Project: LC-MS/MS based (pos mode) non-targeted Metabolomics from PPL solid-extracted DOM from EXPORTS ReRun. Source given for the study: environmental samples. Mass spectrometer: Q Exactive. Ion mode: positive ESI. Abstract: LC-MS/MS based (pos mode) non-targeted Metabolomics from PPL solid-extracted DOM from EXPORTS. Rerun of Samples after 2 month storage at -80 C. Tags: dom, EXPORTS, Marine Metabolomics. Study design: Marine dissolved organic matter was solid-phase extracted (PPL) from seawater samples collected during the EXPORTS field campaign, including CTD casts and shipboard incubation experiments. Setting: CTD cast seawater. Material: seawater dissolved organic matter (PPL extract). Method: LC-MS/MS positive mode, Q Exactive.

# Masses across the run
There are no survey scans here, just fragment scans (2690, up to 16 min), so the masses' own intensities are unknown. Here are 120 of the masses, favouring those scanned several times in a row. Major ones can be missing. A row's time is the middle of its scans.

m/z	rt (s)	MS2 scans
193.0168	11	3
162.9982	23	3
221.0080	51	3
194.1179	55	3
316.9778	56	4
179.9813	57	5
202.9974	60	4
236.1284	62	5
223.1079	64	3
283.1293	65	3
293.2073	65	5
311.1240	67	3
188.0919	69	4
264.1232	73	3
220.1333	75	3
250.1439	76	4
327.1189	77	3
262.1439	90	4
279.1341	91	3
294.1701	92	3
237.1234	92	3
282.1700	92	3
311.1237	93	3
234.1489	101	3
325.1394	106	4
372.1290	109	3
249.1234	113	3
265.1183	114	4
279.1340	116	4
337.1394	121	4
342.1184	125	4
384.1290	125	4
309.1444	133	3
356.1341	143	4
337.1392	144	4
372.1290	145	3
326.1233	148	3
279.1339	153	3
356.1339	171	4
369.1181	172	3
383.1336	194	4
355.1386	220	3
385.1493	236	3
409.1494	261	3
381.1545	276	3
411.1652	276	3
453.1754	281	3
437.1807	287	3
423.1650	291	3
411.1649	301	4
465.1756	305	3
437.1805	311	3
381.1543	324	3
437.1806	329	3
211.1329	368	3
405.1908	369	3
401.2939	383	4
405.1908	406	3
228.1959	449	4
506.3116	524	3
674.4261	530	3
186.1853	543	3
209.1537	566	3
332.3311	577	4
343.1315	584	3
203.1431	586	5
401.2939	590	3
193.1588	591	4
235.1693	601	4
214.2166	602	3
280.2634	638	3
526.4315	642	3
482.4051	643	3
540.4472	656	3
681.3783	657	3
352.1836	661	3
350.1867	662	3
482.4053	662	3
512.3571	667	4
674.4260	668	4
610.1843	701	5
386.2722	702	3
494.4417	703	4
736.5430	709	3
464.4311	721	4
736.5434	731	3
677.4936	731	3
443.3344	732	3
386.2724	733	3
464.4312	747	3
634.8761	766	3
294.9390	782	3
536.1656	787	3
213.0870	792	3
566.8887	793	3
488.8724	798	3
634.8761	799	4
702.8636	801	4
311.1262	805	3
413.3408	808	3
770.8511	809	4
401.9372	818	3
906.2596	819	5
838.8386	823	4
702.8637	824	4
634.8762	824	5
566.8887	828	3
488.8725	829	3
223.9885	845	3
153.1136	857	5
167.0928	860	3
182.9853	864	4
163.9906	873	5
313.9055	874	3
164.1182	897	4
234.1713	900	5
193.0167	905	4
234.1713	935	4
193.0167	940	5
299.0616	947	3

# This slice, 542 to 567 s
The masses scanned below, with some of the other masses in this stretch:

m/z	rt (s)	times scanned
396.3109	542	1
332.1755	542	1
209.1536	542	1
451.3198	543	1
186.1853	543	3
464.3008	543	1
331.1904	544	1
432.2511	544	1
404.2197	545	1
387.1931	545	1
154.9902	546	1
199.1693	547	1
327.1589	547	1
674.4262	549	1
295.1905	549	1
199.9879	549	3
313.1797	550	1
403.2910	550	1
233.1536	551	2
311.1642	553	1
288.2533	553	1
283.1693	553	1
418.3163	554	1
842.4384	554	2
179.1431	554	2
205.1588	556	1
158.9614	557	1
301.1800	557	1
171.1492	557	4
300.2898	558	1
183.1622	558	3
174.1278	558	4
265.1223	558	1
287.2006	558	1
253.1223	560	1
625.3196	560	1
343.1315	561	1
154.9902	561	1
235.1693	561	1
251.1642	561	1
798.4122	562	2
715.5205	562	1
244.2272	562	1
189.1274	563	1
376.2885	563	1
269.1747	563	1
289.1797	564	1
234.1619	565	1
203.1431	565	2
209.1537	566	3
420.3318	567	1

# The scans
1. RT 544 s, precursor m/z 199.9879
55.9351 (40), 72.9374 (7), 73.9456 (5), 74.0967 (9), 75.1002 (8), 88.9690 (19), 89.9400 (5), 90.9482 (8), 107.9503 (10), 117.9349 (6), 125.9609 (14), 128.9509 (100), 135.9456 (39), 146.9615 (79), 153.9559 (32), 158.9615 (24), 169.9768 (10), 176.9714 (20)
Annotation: Reads as inorganic or metal-containing ion. Confidence 0.80.

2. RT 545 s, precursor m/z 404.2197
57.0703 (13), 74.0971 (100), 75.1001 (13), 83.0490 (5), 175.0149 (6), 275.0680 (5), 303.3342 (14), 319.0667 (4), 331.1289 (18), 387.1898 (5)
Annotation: By mass alone: 83.0490 C5H7O+, 74.0971 C4H12N+, 57.0703 C4H9+. Formula: undetermined. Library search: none.

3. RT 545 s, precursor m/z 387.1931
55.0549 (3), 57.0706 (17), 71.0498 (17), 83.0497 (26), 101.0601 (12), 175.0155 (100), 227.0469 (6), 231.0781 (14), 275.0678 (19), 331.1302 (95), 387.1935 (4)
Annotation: Ion formula probably C21H27N2O5+. Confidence 0.75.
Annotated peaks:
- 57.0706: C4H9+
- 71.0498: C4H7O+
- 83.0497: C5H7O+
- 101.0601: C5H9O2+
- 231.0781: C12H11N2O3+ (loss of C9H16O2)
- 275.0678: C13H11N2O5+ (loss of C8H16)
- 331.1302: C17H19N2O5+ (loss of C4H8)
- 387.1935: C21H27N2O5+ (precursor)

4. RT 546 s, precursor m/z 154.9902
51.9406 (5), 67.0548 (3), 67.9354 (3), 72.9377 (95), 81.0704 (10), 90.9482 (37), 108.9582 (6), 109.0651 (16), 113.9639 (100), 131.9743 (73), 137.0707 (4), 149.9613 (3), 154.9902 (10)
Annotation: Reads as inorganic or metal-containing ion. Confidence 0.80.

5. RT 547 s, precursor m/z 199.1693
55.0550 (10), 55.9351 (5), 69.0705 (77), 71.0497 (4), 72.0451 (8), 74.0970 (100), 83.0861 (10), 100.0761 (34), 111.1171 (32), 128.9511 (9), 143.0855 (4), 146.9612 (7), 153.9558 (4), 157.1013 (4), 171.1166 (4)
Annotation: Composition C12H23O2+; not identified further.

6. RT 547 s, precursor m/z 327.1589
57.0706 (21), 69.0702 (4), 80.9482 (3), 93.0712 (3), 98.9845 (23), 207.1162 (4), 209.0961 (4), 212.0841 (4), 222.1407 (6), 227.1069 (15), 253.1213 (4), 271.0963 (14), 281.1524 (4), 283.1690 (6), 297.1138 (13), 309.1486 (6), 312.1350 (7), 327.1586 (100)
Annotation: C20H23O4+; most likely C20H22O4 as [M+H]+. No structure assigned. Confidence 0.86.
Possible structures for C20H22O4 [M+H]+ (probability):
- CC(C)(C)c1cc(O)c2c(c1)OC(C)(C)c1ccc(C(=O)O)cc1-2, p=0.12
- CC(C)(C)C1=CC(=O)C=C(C2=CC(=O)C=C(C(C)(C)C)C2=O)C1=O, p=0.04
- CC(C)(C)C1=CC(=O)C(C2=CC(=O)C(C(C)(C)C)=CC2=O)=CC1=O, p=0.04
- not listed, p=0.80
Annotated peaks:
- 57.0706: C4H9+
- 69.0702: C5H9+
- 209.0961: C15H13O+ (loss of C5H10O3)
- 212.0841: C14H12O2+•
- 222.1407: C17H18+•
- 227.1069: C15H15O2+ (loss of C5H8O2)
- 297.1138: C18H17O4+ (loss of C2H6)
- 309.1486: C20H21O3+ (loss of H2O)
- 327.1586: C20H23O4+ (precursor)

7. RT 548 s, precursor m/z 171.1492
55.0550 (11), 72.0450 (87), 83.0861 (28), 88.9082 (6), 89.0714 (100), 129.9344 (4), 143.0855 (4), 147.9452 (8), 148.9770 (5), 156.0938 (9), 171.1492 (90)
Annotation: C9H19N2O+; most likely C9H18N2O as [M+H]+. No structure assigned. Confidence 0.89.
Possible structures for C9H18N2O [M+H]+ (probability):
- 3-Cyclohexyl-1,1-dimethylurea, CN(C)C(=O)NC1CCCCC1, p=0.14
- not listed, p=0.86
Annotated peaks:
- 55.0550: C4H7+ (loss of C5H12N2O)
- 72.0450: C3H6NO+ (loss of C6H13N)
- 83.0861: C6H11+ (loss of C3H8N2O)
- 89.0714: C3H9N2O+ (loss of C6H10)
- 171.1492: C9H19N2O+ (precursor)

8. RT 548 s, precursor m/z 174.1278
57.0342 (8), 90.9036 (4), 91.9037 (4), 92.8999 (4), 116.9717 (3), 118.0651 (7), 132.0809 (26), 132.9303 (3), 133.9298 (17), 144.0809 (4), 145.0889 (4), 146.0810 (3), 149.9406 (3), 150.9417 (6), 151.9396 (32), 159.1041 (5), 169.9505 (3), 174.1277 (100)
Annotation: Composition C12H16N+; not identified further.

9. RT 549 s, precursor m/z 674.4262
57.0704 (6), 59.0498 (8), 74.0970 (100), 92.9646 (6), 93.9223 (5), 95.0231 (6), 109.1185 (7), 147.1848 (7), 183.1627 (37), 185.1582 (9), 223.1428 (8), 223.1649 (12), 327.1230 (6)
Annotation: By mass alone: 74.0970 C4H12N+, 59.0498 C3H7O+, 57.0704 C4H9+. Formula: undetermined. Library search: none.

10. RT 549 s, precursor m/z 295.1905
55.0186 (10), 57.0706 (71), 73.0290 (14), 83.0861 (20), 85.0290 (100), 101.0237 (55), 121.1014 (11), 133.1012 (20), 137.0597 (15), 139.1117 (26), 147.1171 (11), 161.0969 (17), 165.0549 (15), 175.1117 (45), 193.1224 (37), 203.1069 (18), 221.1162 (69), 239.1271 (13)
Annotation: C17H27O4+; most likely C17H26O4 as [M+H]+. No structure assigned. Confidence 0.87.
Annotated peaks:
- 55.0186: C3H3O+
- 57.0706: C4H9+
- 73.0290: C3H5O2+
- 83.0861: C6H11+
- 85.0290: C4H5O2+
- 101.0237: C4H5O3+ (loss of C13H22O)
- 121.1014: C9H13+ (loss of C8H14O4)
- 133.1012: C10H13+ (loss of C7H14O4)
- 137.0597: C8H9O2+ (loss of C9H18O2)
- 139.1117: C9H15O+ (loss of C8H12O3)
- 147.1171: C11H15+ (loss of C6H12O4)
- 161.0969: C11H13O+ (loss of C6H14O3)
- 165.0549: C9H9O3+ (loss of C8H18O)
- 175.1117: C12H15O+ (loss of C5H12O3)
- 193.1224: C12H17O2+ (loss of C5H10O2)

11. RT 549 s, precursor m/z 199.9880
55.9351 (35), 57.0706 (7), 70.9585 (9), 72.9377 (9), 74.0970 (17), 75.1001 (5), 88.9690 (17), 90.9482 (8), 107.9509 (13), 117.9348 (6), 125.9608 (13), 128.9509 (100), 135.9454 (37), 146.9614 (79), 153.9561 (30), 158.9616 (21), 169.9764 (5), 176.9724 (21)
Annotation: Reads as inorganic or metal-containing ion. Confidence 0.80.

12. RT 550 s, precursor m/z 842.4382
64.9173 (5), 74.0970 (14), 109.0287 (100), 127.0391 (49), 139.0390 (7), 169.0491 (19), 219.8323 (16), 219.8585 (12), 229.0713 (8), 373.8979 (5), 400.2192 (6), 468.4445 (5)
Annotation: By mass alone: 139.0390 C7H7O3+, 127.0391 C6H7O3+, 109.0287 C6H5O2+, 74.0970 C4H12N+. Formula: undetermined. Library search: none.

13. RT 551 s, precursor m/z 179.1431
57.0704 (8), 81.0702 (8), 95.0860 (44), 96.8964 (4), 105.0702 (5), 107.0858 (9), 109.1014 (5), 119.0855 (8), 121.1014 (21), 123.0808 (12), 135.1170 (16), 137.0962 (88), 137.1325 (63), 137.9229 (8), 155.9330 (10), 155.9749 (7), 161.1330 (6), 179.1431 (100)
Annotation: C12H19O+; most likely C12H18O as [M+H]+. No structure assigned. Confidence 0.75.
Annotated peaks:
- 57.0704: C4H9+ (loss of C8H10O)
- 81.0702: C6H9+ (loss of C6H10O)
- 95.0860: C7H11+ (loss of C5H8O)
- 105.0702: C8H9+ (loss of C4H10O)
- 107.0858: C8H11+ (loss of C4H8O)
- 109.1014: C8H13+ (loss of C4H6O)
- 119.0855: C9H11+ (loss of C3H8O)
- 121.1014: C9H13+ (loss of C3H6O)
- 123.0808: C8H11O+ (loss of C4H8)
- 135.1170: C10H15+ (loss of C2H4O)
- 137.0962: C9H13O+ (loss of C3H6)
- 137.1325: C10H17+ (loss of C2H2O)
- 161.1330: C12H17+ (loss of H2O)
- 179.1431: C12H19O+ (precursor)

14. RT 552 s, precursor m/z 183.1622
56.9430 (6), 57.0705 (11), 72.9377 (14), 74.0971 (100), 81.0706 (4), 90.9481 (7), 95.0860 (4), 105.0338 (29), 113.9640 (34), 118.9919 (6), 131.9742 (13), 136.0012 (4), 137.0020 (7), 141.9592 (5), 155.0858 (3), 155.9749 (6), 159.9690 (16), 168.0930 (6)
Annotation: By mass alone: 74.0971 C4H12N+. Formula: undetermined. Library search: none.

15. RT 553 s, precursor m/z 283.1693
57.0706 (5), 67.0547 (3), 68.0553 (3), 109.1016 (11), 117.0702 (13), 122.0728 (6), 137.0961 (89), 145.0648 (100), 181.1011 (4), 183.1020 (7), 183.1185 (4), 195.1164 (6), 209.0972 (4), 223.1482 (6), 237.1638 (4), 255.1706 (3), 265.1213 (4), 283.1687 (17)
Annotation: C19H23O2+; most likely C19H22O2 as [M+H]+. No structure assigned. Confidence 0.89.
Annotated peaks:
- 57.0706: C4H9+
- 109.1016: C8H13+ (loss of C11H10O2)
- 117.0702: C9H9+ (loss of C10H14O2)
- 137.0961: C9H13O+ (loss of C10H10O)
- 145.0648: C10H9O+ (loss of C9H14O)
- 223.1482: C17H19+ (loss of C2H4O2)
- 237.1638: C18H21+ (loss of CH2O2)
- 283.1687: C19H23O2+ (precursor)

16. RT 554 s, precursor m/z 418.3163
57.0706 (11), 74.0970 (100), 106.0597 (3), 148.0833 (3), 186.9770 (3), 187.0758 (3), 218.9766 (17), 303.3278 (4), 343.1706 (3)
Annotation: Ion formula probably C22H44NO6+. Confidence 0.77.
Possible structures for C22H43NO6 [M+H]+ (probability):
- CCCCCCCCCCCCCCCC(=O)NC1OC(CO)C(O)C(O)C1O, p=0.13
- not listed, p=0.87
Annotated peaks:
- 57.0706: C4H9+
- 74.0970: C4H12N+

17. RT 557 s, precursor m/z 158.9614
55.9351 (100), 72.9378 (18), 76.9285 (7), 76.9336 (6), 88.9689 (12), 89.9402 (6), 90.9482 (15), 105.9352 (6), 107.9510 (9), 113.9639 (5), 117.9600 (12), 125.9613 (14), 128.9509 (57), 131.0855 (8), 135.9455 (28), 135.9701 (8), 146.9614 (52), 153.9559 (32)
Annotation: Reads as salt cluster ion. Confidence 0.80.

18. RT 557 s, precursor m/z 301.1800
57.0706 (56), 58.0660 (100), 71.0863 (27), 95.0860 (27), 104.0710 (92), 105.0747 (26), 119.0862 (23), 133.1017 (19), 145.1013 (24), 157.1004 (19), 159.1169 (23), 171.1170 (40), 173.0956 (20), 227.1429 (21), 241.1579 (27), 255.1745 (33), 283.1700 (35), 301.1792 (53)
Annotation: Composition C19H25O3+; not identified further. Confidence 0.97.
Annotated peaks:
- 57.0706: C4H9+
- 71.0863: C5H11+
- 95.0860: C7H11+
- 119.0862: C9H11+ (loss of C10H14O3)
- 133.1017: C10H13+ (loss of C9H12O3)
- 145.1013: C11H13+ (loss of C8H12O3)
- 159.1169: C12H15+ (loss of C7H10O3)
- 171.1170: C13H15+ (loss of C6H10O3)
- 227.1429: C16H19O+ (loss of C3H6O2)
- 255.1745: C18H23O+ (loss of CH2O2)
- 283.1700: C19H23O2+ (loss of H2O)
- 301.1792: C19H25O3+ (precursor)

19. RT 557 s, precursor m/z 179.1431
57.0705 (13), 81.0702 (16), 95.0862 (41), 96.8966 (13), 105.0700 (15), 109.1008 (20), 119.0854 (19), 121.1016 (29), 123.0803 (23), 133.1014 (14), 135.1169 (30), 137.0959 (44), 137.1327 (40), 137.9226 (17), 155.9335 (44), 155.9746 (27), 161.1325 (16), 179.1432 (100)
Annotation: C12H19O+; most likely C12H18O as [M+H]+. No structure assigned. Confidence 0.73.
Annotated peaks:
- 57.0705: C4H9+ (loss of C8H10O)
- 81.0702: C6H9+ (loss of C6H10O)
- 95.0862: C7H11+ (loss of C5H8O)
- 105.0700: C8H9+ (loss of C4H10O)
- 109.1008: C8H13+ (loss of C4H6O)
- 119.0854: C9H11+ (loss of C3H8O)
- 121.1016: C9H13+ (loss of C3H6O)
- 123.0803: C8H11O+ (loss of C4H8)
- 133.1014: C10H13+ (loss of C2H6O)
- 135.1169: C10H15+ (loss of C2H4O)
- 137.0959: C9H13O+ (loss of C3H6)
- 137.1327: C10H17+ (loss of C2H2O)
- 161.1325: C12H17+ (loss of H2O)
- 179.1432: C12H19O+ (precursor)

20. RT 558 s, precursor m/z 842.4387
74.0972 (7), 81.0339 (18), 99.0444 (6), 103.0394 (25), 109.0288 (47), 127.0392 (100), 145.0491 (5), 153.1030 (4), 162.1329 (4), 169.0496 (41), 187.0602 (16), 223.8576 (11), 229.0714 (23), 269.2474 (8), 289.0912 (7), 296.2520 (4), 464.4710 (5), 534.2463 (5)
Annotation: By mass alone: 127.0392 C6H7O3+, 109.0288 C6H5O2+, 103.0394 C4H7O3+, 99.0444 C5H7O2+, 81.0339 C5H5O+. Formula: undetermined. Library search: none.

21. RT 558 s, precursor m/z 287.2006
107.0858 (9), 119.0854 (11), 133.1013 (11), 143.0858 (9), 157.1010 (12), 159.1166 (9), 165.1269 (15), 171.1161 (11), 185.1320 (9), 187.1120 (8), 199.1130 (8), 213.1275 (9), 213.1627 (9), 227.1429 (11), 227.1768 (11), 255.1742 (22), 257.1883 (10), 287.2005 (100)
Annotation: Composition C19H27O2+; not identified further. Confidence 1.00.
Annotated peaks:
- 107.0858: C8H11+ (loss of C11H16O2)
- 119.0854: C9H11+ (loss of C10H16O2)
- 133.1013: C10H13+ (loss of C9H14O2)
- 143.0858: C11H11+ (loss of C8H16O2)
- 157.1010: C12H13+ (loss of C7H14O2)
- 159.1166: C12H15+ (loss of C7H12O2)
- 187.1120: C13H15O+ (loss of C6H12O)
- 199.1130: C14H15O+ (loss of C5H12O)
- 213.1275: C15H17O+ (loss of C4H10O)
- 227.1429: C16H19O+ (loss of C3H8O)
- 287.2005: C19H27O2+ (precursor)

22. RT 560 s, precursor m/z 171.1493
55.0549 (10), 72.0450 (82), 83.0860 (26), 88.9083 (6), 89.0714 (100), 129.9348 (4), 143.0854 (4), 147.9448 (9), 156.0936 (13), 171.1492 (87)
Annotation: C9H19N2O+; most likely C9H18N2O as [M+H]+. No structure assigned. Confidence 0.89.
Possible structures for C9H18N2O [M+H]+ (probability):
- 3-Cyclohexyl-1,1-dimethylurea, CN(C)C(=O)NC1CCCCC1, p=0.14
- not listed, p=0.86
Annotated peaks:
- 55.0549: C4H7+ (loss of C5H12N2O)
- 72.0450: C3H6NO+ (loss of C6H13N)
- 83.0860: C6H11+ (loss of C3H8N2O)
- 89.0714: C3H9N2O+ (loss of C6H10)
- 171.1492: C9H19N2O+ (precursor)

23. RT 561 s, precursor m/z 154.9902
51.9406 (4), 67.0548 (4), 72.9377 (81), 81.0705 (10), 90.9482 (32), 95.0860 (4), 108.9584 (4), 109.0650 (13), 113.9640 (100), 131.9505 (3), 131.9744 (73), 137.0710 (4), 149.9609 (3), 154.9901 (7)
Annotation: Reads as inorganic or metal-containing ion. Confidence 0.80.

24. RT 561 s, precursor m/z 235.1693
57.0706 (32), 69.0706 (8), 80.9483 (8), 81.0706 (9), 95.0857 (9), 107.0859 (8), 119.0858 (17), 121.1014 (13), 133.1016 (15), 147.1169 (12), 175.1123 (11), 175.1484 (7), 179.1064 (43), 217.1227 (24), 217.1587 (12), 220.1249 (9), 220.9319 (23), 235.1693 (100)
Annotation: C15H23O2+; most likely C15H22O2 as [M+H]+. No structure assigned. Confidence 0.79.
Annotated peaks:
- 57.0706: C4H9+ (loss of C11H14O2)
- 69.0706: C5H9+ (loss of C10H14O2)
- 81.0706: C6H9+ (loss of C9H14O2)
- 95.0857: C7H11+ (loss of C8H12O2)
- 107.0859: C8H11+ (loss of C7H12O2)
- 119.0858: C9H11+ (loss of C6H12O2)
- 121.1014: C9H13+ (loss of C6H10O2)
- 133.1016: C10H13+ (loss of C5H10O2)
- 147.1169: C11H15+ (loss of C4H8O2)
- 175.1123: C12H15O+ (loss of C3H8O)
- 175.1484: C13H19+ (loss of C2H4O2)
- 179.1064: C11H15O2+ (loss of C4H8)
- 217.1587: C15H21O+ (loss of H2O)
- 235.1693: C15H23O2+ (precursor)

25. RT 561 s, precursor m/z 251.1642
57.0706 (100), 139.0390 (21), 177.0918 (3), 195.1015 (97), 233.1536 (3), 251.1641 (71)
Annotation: [M+H]+ of C15H22O3, probably 3,5-Di-Tert-Butyl-4-Hydroxybenzoic Acid, CC(C)(C)c1cc(C(=O)O)cc(C(C)(C)C)c1O. Confidence 0.70. Likely class: Benzene and substituted derivatives.
Possible structures for C15H22O3 [M+H]+ (probability):
- 3,5-Di-Tert-Butyl-4-Hydroxybenzoic Acid, CC(C)(C)c1cc(C(=O)O)cc(C(C)(C)C)c1O, p=0.70
- not listed, p=0.30
Annotated peaks:
- 57.0706: C4H9+ (piece *C(C)(C)C)
- 139.0390: C7H7O3+ (loss of C8H16)
- 195.1015: C11H15O3+ (piece *c1cc(C(=O)O)cc(C(C)(C)C)c1O)
- 251.1641: C15H23O3+ (precursor)

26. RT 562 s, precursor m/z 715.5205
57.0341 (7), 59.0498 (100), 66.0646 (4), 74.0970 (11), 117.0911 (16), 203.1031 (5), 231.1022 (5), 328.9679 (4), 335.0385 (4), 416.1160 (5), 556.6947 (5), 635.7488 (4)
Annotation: [M+H]+ of C36H74O13, probably PPG (12), CC(O)COC(C)COC(C)COC(C)COC(C)COC(C)COC(C)COC(C)COC(C)COC(C)COC(C)COC(C)CO. Confidence 0.85. Likely class: Organooxygen compounds.
Possible structures for C36H74O13 [M+H]+ (probability):
- PPG (12), CC(O)COC(C)COC(C)COC(C)COC(C)COC(C)COC(C)COC(C)COC(C)COC(C)COC(C)COC(C)CO, p=0.85
- not listed, p=0.15
Annotated peaks:
- 57.0341: C3H5O+
- 59.0498: C3H7O+
- 117.0911: C6H13O2+
- 231.1022: C14H15O3+

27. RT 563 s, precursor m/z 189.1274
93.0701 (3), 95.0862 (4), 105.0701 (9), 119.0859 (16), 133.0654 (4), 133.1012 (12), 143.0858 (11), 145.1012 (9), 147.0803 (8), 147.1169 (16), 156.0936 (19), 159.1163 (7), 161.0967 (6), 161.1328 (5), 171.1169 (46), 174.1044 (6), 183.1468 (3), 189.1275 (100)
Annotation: Composition C13H17O+; not identified further. Confidence 1.00.
Annotated peaks:
- 93.0701: C7H9+ (loss of C6H8O)
- 95.0862: C7H11+ (loss of C6H6O)
- 105.0701: C8H9+ (loss of C5H8O)
- 119.0859: C9H11+ (loss of C4H6O)
- 133.0654: C9H9O+ (loss of C4H8)
- 133.1012: C10H13+ (loss of C3H4O)
- 143.0858: C11H11+ (loss of C2H6O)
- 145.1012: C11H13+ (loss of C2H4O)
- 147.0803: C10H11O+ (loss of C3H6)
- 147.1169: C11H15+ (loss of C2H2O)
- 156.0936: C12H12+•
- 161.0967: C11H13O+ (loss of C2H4)
- 161.1328: C12H17+ (loss of CO)
- 171.1169: C13H15+ (loss of H2O)
- 174.1044: C12H14O+•
- 189.1275: C13H17O+ (precursor)

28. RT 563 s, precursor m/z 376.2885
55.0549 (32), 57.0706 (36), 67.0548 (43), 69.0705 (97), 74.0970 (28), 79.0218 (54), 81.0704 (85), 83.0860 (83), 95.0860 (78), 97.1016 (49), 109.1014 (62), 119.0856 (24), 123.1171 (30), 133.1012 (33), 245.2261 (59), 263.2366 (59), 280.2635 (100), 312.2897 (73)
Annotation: By mass alone: 133.1012 C10H13+, 123.1171 C9H15+, 119.0856 C9H11+, 109.1014 C8H13+, 97.1016 C7H13+, 95.0860 C7H11+, 83.0860 C6H11+, 81.0704 C6H9+, 74.0970 C4H12N+, 69.0705 C5H9+, 67.0548 C5H7+. Formula: undetermined. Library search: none.

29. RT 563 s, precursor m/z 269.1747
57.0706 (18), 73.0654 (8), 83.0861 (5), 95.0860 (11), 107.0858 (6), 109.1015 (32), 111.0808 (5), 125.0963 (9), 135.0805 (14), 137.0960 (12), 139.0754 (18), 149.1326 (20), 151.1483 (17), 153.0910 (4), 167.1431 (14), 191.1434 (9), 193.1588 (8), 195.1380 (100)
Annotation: C15H25O4+; most likely C15H24O4 as [M+H]+. No structure assigned. Confidence 0.91.
Annotated peaks:
- 57.0706: C4H9+
- 73.0654: C4H9O+ (loss of C11H16O3)
- 83.0861: C6H11+ (loss of C9H14O4)
- 95.0860: C7H11+ (loss of C8H14O4)
- 107.0858: C8H11+ (loss of C7H14O4)
- 109.1015: C8H13+ (loss of C7H12O4)
- 111.0808: C7H11O+ (loss of C8H14O3)
- 125.0963: C8H13O+ (loss of C7H12O3)
- 135.0805: C9H11O+ (loss of C6H14O3)
- 137.0960: C9H13O+ (loss of C6H12O3)
- 139.0754: C8H11O2+ (loss of C7H14O2)
- 149.1326: C11H17+ (loss of C4H8O4)
- 151.1483: C11H19+ (loss of C4H6O4)
- 153.0910: C9H13O2+ (loss of C6H12O2)
- 167.1431: C11H19O+ (loss of C4H6O3)
- 191.1434: C13H19O+ (loss of C2H6O3)
- 193.1588: C13H21O+ (loss of C2H4O3)
- 195.1380: C12H19O2+ (loss of C3H6O2)

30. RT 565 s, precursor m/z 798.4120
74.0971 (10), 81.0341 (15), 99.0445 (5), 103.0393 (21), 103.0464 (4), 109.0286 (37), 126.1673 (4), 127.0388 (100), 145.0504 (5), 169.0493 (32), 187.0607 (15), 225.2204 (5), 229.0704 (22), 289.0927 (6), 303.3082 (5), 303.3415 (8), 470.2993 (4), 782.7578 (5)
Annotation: C36H64NO18+; most likely C36H60O18 as [M+NH4]+. No structure assigned. Confidence 0.81.
Possible structures for C36H60O18 [M+NH4]+ (probability):
- CC(=O)OCC1OC(OCCCCCCCCCCCCCCC(O)C(=O)O)C(O)C(O)C1OC1OC(CO)C(OC(C)=O)C(OC(C)=O)C1OC(C)=O, p=0.25
- not listed, p=0.75
Annotated peaks:
- 81.0341: C5H5O+
- 99.0445: C5H7O2+
- 103.0393: C4H7O3+
- 109.0286: C6H5O2+
- 127.0388: C6H7O3+
- 145.0504: C6H9O4+
- 169.0493: C8H9O4+
- 187.0607: C8H11O5+
- 289.0927: C12H17O8+

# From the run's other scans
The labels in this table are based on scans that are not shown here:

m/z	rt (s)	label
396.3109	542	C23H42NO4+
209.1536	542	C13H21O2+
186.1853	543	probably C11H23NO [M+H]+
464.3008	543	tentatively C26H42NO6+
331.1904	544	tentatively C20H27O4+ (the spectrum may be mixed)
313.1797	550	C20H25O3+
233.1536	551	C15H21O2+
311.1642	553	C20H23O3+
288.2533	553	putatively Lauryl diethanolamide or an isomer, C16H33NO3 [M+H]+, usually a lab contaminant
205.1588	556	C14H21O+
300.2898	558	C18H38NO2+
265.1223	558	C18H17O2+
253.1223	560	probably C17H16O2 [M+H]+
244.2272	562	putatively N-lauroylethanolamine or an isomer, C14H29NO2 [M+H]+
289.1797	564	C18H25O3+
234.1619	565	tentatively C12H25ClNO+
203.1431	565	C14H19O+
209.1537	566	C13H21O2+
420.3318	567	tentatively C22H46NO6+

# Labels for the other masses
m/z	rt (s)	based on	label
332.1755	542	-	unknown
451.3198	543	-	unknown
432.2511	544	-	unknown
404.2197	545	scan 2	unknown
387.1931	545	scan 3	tentatively C21H27N2O5+
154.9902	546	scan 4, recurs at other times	probably an inorganic or metal-containing ion (perhaps background, or a peak's tail)
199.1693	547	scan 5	probably C12H23O2+
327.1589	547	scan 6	probably C20H22O4 [M+H]+
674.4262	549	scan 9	unknown
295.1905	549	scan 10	probably C17H26O4 [M+H]+
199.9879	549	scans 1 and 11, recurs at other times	probably an inorganic or metal-containing ion (perhaps background, or a peak's tail)
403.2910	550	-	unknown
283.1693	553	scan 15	probably C19H22O2 [M+H]+
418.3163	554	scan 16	tentatively C22H44NO6+
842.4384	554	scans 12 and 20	unknown
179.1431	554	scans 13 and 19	probably C12H18O [M+H]+
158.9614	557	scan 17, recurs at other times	probably a salt cluster ion (perhaps background, or a peak's tail)
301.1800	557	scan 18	C19H25O3+
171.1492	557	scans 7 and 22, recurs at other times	probably C9H18N2O [M+H]+ (perhaps background, or a peak's tail)
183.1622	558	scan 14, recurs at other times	unknown (perhaps background, or a peak's tail)
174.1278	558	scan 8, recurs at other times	probably C12H16N+ (perhaps background, or a peak's tail)
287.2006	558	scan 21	C19H27O2+
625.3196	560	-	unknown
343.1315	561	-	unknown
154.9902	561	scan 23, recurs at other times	probably an inorganic or metal-containing ion (perhaps background, or a peak's tail)
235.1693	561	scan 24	probably C15H22O2 [M+H]+
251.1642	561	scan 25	likely 3,5-Di-Tert-Butyl-4-Hydroxybenzoic Acid, C15H22O3 [M+H]+, usually a lab contaminant
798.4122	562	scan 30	probably C36H60O18 [M+NH4]+
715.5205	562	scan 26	likely PPG (12), C36H74O13 [M+H]+, usually a lab contaminant
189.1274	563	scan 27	C13H17O+
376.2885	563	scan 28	unknown
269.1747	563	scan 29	probably C15H24O4 [M+H]+